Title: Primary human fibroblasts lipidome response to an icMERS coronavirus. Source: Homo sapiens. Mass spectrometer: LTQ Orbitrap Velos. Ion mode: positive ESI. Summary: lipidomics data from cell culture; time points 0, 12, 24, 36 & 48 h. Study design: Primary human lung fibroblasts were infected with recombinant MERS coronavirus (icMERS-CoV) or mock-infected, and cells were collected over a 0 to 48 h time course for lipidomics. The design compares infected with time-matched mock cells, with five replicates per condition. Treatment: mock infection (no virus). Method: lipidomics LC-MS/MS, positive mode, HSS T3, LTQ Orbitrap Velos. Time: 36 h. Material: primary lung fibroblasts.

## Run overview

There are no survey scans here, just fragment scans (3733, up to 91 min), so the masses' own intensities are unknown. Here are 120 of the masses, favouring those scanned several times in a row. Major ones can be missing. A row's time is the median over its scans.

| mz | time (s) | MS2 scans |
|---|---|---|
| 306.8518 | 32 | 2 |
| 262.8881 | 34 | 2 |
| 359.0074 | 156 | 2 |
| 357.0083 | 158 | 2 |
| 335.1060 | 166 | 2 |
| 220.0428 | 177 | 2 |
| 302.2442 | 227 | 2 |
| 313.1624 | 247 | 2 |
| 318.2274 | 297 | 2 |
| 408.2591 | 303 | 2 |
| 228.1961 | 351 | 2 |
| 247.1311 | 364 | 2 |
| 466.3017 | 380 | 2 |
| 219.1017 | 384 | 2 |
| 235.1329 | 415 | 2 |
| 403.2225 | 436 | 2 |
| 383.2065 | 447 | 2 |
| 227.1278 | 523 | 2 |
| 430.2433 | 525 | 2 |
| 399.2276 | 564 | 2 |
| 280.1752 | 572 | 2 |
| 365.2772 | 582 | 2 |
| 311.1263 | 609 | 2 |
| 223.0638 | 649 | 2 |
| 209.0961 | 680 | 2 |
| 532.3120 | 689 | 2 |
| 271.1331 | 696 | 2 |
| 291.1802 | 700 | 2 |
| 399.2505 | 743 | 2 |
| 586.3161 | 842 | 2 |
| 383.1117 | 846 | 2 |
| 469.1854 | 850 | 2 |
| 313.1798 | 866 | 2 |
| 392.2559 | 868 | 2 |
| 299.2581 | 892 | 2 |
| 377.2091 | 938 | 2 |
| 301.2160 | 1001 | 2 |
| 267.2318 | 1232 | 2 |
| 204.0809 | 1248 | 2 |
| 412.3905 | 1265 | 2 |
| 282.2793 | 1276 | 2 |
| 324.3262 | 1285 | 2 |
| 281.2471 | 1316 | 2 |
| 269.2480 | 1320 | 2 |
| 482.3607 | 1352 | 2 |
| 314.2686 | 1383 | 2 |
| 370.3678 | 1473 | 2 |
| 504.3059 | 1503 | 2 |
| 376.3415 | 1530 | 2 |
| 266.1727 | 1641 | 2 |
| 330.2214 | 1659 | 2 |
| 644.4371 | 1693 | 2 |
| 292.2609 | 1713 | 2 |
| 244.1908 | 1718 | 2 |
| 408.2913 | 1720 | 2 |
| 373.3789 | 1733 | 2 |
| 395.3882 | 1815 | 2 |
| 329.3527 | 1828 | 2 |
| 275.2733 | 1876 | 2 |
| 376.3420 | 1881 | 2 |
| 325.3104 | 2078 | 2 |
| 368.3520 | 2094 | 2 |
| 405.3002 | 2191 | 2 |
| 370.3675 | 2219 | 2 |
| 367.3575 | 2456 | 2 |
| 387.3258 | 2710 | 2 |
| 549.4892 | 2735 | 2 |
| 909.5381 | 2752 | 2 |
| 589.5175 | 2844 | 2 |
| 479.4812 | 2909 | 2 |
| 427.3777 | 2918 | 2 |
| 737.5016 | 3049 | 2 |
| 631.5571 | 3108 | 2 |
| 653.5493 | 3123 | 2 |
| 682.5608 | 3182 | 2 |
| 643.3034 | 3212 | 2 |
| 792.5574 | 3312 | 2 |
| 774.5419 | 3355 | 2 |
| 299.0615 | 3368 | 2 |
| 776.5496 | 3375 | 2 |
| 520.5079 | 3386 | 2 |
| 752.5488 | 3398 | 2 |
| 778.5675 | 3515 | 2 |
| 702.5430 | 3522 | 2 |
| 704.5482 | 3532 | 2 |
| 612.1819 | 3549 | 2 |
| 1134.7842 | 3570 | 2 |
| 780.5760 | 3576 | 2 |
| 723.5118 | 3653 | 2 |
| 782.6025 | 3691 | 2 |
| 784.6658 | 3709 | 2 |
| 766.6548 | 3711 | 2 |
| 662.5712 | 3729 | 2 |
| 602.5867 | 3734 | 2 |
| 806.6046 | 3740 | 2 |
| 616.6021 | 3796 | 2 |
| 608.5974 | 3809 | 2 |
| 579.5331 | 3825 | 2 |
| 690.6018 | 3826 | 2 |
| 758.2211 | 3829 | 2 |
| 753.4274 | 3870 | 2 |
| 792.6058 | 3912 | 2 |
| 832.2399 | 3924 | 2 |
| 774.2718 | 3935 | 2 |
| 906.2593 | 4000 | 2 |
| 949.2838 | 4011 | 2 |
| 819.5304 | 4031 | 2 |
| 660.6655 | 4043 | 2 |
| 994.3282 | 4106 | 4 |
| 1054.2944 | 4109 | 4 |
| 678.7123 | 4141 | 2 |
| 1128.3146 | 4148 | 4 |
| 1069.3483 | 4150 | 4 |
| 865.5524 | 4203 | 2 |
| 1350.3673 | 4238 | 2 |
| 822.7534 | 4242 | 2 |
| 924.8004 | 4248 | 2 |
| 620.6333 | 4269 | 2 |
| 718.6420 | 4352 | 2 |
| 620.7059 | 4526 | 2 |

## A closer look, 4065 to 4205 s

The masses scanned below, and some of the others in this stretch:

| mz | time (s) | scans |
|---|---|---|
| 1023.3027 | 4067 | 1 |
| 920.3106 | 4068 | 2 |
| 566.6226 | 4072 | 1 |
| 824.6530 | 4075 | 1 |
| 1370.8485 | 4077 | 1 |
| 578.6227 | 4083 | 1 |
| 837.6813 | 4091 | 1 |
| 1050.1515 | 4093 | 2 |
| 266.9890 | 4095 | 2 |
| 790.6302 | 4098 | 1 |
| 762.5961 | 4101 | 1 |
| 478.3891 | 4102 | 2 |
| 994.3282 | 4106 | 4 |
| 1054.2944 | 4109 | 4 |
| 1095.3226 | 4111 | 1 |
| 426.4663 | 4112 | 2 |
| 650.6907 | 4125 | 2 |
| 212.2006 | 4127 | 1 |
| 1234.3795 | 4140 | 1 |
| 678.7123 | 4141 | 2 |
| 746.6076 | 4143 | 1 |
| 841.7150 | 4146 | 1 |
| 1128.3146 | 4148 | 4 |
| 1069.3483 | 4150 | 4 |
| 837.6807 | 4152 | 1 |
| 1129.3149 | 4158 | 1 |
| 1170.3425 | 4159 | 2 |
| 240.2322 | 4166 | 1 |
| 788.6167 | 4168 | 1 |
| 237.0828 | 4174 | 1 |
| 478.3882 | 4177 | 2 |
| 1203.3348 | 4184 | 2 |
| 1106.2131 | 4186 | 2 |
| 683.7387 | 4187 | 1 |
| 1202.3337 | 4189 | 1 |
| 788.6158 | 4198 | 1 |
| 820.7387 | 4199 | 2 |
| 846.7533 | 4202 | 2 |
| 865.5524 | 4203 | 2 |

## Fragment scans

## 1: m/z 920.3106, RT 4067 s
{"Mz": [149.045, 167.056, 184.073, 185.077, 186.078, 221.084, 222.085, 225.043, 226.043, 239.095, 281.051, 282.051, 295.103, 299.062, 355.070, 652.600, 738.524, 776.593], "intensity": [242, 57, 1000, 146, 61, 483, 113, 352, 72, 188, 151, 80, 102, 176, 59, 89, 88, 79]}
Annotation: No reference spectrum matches. No formula scored well. By mass alone: 167.056 C6H7N4O2+, 149.045 C5H9O5+.

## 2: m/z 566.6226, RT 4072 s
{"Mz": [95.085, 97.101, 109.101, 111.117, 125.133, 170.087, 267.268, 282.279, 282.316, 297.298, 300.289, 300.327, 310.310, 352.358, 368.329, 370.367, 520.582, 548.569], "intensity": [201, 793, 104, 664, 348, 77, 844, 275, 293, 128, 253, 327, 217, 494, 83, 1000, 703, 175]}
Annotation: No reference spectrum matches. No formula scored well. Losses from the precursor: C2H6O to 520.582. By mass alone: 125.133 C9H17+, 111.117 C8H15+, 109.101 C8H13+, 97.101 C7H13+, 95.085 C7H11+.

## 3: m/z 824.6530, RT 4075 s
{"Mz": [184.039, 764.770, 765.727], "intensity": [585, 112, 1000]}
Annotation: Best ion formula, uncertain: C48H91NO7P+. A better scan would help confirm this. Much of the strong signal is not assigned to this ion.

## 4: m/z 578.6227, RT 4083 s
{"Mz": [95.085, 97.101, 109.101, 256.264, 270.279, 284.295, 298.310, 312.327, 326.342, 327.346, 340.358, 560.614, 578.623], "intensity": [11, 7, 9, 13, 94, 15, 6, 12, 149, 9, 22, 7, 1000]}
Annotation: Tentatively N-octadecylhenicosanamide, CCCCCCCCCCCCCCCCCCCCC(=O)NCCCCCCCCCCCCCCCCCC or a related isomer (C39H79NO, [M+H]+). Estimated probability 0.53.
Peaks:
  578.623 precursor
  560.614 C39H78N+ loss of H2O
  340.358 C22H46NO+
  326.342 C21H44NO+
  312.327 C20H42NO+
  298.310 C19H40NO+
  284.295 C18H38NO+
  270.279 C17H36NO+
  256.264 C16H34NO+
  109.101 C8H13+
  97.101 C7H13+
  95.085 C7H11+
Possible structures for C39H79NO [M+H]+ (probability):
  N-octadecylhenicosanamide, CCCCCCCCCCCCCCCCCCCCC(=O)NCCCCCCCCCCCCCCCCCC, p=24%
  CCCCCCCCCCCCCCCCCCCCCC(=O)NCCCCCCCCCCCCCCCCC (in silico), p=3%
  CCCCCCCCCCCCCCCCCCCCCCNC(=O)CCCCCCCCCCCCCCCC (in silico), p=3%
  something else, p=70%

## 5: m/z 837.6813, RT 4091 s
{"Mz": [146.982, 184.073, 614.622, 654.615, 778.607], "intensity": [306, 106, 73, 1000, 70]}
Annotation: Likely the lipid SM 42:1;O2 (C47H95N2O6P, [M+Na]+). Estimated probability 0.81.
Peaks:
  778.607 C44H86NNaO6P+ loss of C3H9N
  654.615 C42H81NNaO2+
  146.982 C2H5NaO4P+

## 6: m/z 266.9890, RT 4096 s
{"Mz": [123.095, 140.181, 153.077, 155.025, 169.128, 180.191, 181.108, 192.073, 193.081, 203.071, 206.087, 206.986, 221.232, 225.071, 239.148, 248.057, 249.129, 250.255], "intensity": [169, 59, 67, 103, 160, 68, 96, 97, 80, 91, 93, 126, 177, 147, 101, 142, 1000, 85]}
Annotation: Likely inorganic or metal-containing ion. A better scan would help confirm this. Estimated probability 0.78.

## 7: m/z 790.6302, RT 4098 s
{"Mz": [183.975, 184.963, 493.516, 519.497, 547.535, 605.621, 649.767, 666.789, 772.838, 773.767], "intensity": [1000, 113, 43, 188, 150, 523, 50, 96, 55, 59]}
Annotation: Best ion formula, uncertain: C44H89NO8P+.

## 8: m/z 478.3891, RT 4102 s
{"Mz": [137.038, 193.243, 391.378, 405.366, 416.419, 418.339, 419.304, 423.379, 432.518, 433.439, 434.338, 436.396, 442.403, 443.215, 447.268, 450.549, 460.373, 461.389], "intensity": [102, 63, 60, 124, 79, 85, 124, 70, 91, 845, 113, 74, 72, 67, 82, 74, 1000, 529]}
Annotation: Best ion formula, uncertain: C29H52NO4+.

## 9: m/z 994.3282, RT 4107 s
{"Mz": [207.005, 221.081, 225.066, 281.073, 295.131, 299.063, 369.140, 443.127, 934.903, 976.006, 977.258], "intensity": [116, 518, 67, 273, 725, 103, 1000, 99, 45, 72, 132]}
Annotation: Likely siloxane background ion. A better scan would help confirm this. Estimated probability 0.93.

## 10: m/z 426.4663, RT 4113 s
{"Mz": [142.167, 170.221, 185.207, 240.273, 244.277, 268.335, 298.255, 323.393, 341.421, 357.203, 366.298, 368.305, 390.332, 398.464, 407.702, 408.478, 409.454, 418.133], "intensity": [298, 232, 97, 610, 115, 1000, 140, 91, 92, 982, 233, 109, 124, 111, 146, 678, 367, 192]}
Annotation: Composition C28H60NO+; not identified further. A better scan would help confirm this. Much of the strong signal is not assigned to this ion.

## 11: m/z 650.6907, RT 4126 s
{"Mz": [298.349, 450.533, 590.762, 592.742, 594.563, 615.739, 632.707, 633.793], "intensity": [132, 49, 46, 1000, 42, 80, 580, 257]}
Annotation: Likely inorganic or metal-containing ion. Estimated probability 0.65.

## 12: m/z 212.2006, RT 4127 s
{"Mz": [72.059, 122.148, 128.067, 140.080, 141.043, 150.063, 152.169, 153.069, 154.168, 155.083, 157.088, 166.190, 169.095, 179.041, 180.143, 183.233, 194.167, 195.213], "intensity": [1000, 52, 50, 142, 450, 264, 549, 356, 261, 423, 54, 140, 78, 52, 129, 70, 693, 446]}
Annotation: Best ion formula, uncertain: C13H26NO+. Much of the strong signal is not assigned to this ion.

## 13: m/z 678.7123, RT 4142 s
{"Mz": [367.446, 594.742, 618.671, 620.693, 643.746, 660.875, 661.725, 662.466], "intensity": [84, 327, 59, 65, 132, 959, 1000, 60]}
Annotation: Likely inorganic or metal-containing ion. Estimated probability 0.65.

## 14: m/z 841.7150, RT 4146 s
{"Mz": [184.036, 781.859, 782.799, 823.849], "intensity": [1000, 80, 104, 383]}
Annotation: Best ion formula, uncertain: C49H98N2O6P+.

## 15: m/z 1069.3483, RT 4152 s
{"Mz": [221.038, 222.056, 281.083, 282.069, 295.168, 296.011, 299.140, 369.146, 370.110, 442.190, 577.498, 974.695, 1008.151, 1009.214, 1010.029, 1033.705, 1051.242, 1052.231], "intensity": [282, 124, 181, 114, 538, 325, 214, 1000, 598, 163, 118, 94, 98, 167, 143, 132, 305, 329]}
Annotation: Likely siloxane background ion. A better scan would help confirm this. Estimated probability 0.93.

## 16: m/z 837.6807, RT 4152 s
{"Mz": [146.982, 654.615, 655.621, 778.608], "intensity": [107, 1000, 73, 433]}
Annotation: Likely the lipid SM 42:1;O2 (C47H95N2O6P, [M+Na]+). Estimated probability 0.82.
Peaks:
  778.608 C44H86NNaO6P+ loss of C3H9N
  146.982 C2H5NaO4P+

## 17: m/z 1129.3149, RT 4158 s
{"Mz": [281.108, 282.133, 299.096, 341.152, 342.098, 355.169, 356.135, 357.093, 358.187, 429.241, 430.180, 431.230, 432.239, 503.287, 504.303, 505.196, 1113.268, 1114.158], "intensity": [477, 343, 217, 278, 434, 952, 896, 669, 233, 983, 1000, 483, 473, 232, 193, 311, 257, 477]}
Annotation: Likely siloxane background ion. A better scan would help confirm this. Estimated probability 0.93.

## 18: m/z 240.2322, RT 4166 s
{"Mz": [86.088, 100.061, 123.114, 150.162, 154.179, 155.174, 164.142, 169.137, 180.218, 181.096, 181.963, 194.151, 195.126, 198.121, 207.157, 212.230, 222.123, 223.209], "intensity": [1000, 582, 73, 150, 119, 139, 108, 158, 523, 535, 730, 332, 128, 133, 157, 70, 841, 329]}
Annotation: Best ion formula, uncertain: C15H30NO+. Much of the strong signal is not assigned to this ion.

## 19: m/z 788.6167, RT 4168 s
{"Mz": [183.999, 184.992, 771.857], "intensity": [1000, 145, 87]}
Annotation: Best ion formula, uncertain: C44H87NO8P+. A better scan would help confirm this.

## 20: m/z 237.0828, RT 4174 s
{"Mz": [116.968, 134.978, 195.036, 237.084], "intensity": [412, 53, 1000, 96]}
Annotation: Likely inorganic or metal-containing ion. Estimated probability 0.93.

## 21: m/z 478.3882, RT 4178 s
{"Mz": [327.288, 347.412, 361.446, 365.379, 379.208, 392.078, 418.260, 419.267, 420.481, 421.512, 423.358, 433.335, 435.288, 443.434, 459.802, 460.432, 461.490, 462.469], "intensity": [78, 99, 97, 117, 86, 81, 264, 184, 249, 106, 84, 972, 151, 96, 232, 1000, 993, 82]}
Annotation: Best ion formula, uncertain: C29H52NO4+. A better scan would help confirm this.

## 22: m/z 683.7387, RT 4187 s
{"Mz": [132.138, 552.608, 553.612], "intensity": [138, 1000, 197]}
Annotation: Likely inorganic or metal-containing ion. Estimated probability 0.80.

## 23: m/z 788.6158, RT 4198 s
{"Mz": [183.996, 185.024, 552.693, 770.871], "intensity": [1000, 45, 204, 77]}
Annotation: Best ion formula, uncertain: C44H87NO8P+.

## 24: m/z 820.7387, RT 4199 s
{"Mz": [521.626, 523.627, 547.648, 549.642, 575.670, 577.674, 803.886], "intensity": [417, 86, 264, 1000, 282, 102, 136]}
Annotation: Composition C51H98NO6+; not identified further. A better scan would help confirm this.

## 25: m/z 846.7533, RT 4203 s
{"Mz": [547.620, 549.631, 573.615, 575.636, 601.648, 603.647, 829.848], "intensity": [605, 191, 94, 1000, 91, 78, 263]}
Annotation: Best ion formula, uncertain: C53H100NO6+. Estimated probability 0.61.
Peaks:
  549.631 C39H81+

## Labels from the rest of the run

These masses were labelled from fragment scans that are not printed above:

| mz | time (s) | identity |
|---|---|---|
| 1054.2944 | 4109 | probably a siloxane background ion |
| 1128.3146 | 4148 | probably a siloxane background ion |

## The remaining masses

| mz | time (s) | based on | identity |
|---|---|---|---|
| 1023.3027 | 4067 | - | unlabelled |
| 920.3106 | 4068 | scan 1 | unlabelled |
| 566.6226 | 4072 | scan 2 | unlabelled |
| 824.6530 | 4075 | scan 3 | tentatively C48H91NO7P+ (the spectrum may be mixed) |
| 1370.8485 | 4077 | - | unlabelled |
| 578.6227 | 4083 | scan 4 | tentatively N-octadecylhenicosanamide or an isomer, C39H79NO [M+H]+ |
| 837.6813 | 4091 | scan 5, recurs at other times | likely SM 42:1;O2, C47H95N2O6P [M+Na]+ (perhaps background, or a peak's tail) |
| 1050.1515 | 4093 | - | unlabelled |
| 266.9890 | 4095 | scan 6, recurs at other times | probably an inorganic or metal-containing ion (perhaps background, or a peak's tail) |
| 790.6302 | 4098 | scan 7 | tentatively C44H89NO8P+ |
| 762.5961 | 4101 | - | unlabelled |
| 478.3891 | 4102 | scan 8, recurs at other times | tentatively C29H52NO4+ (perhaps background, or a peak's tail) |
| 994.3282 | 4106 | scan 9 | probably a siloxane background ion |
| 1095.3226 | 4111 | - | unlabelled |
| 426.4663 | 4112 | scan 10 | probably C28H60NO+ (the spectrum may be mixed) |
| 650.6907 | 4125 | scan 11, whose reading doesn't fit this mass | unlabelled |
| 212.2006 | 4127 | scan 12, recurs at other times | tentatively C13H26NO+ (the spectrum may be mixed) (perhaps background, or a peak's tail) |
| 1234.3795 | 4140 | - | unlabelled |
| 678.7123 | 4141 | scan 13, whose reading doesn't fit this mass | unlabelled |
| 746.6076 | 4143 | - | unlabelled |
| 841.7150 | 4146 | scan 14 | tentatively C49H98N2O6P+ |
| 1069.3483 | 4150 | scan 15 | probably a siloxane background ion |
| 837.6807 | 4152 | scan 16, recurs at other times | likely SM 42:1;O2, C47H95N2O6P [M+Na]+ (perhaps background, or a peak's tail) |
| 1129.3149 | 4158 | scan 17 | probably a siloxane background ion |
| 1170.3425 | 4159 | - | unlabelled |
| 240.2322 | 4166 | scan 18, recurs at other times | tentatively C15H30NO+ (the spectrum may be mixed) (perhaps background, or a peak's tail) |
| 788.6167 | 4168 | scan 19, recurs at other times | tentatively C44H87NO8P+ (perhaps background, or a peak's tail) |
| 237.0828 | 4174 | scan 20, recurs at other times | probably an inorganic or metal-containing ion (perhaps background, or a peak's tail) |
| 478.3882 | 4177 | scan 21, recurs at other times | tentatively C29H52NO4+ (perhaps background, or a peak's tail) |
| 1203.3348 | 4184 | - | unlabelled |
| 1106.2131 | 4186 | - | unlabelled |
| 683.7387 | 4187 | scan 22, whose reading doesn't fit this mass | unlabelled |
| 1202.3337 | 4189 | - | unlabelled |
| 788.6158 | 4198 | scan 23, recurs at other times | tentatively C44H87NO8P+ (perhaps background, or a peak's tail) |
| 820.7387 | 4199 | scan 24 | probably C51H98NO6+ |
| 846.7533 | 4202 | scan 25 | tentatively C53H100NO6+ |
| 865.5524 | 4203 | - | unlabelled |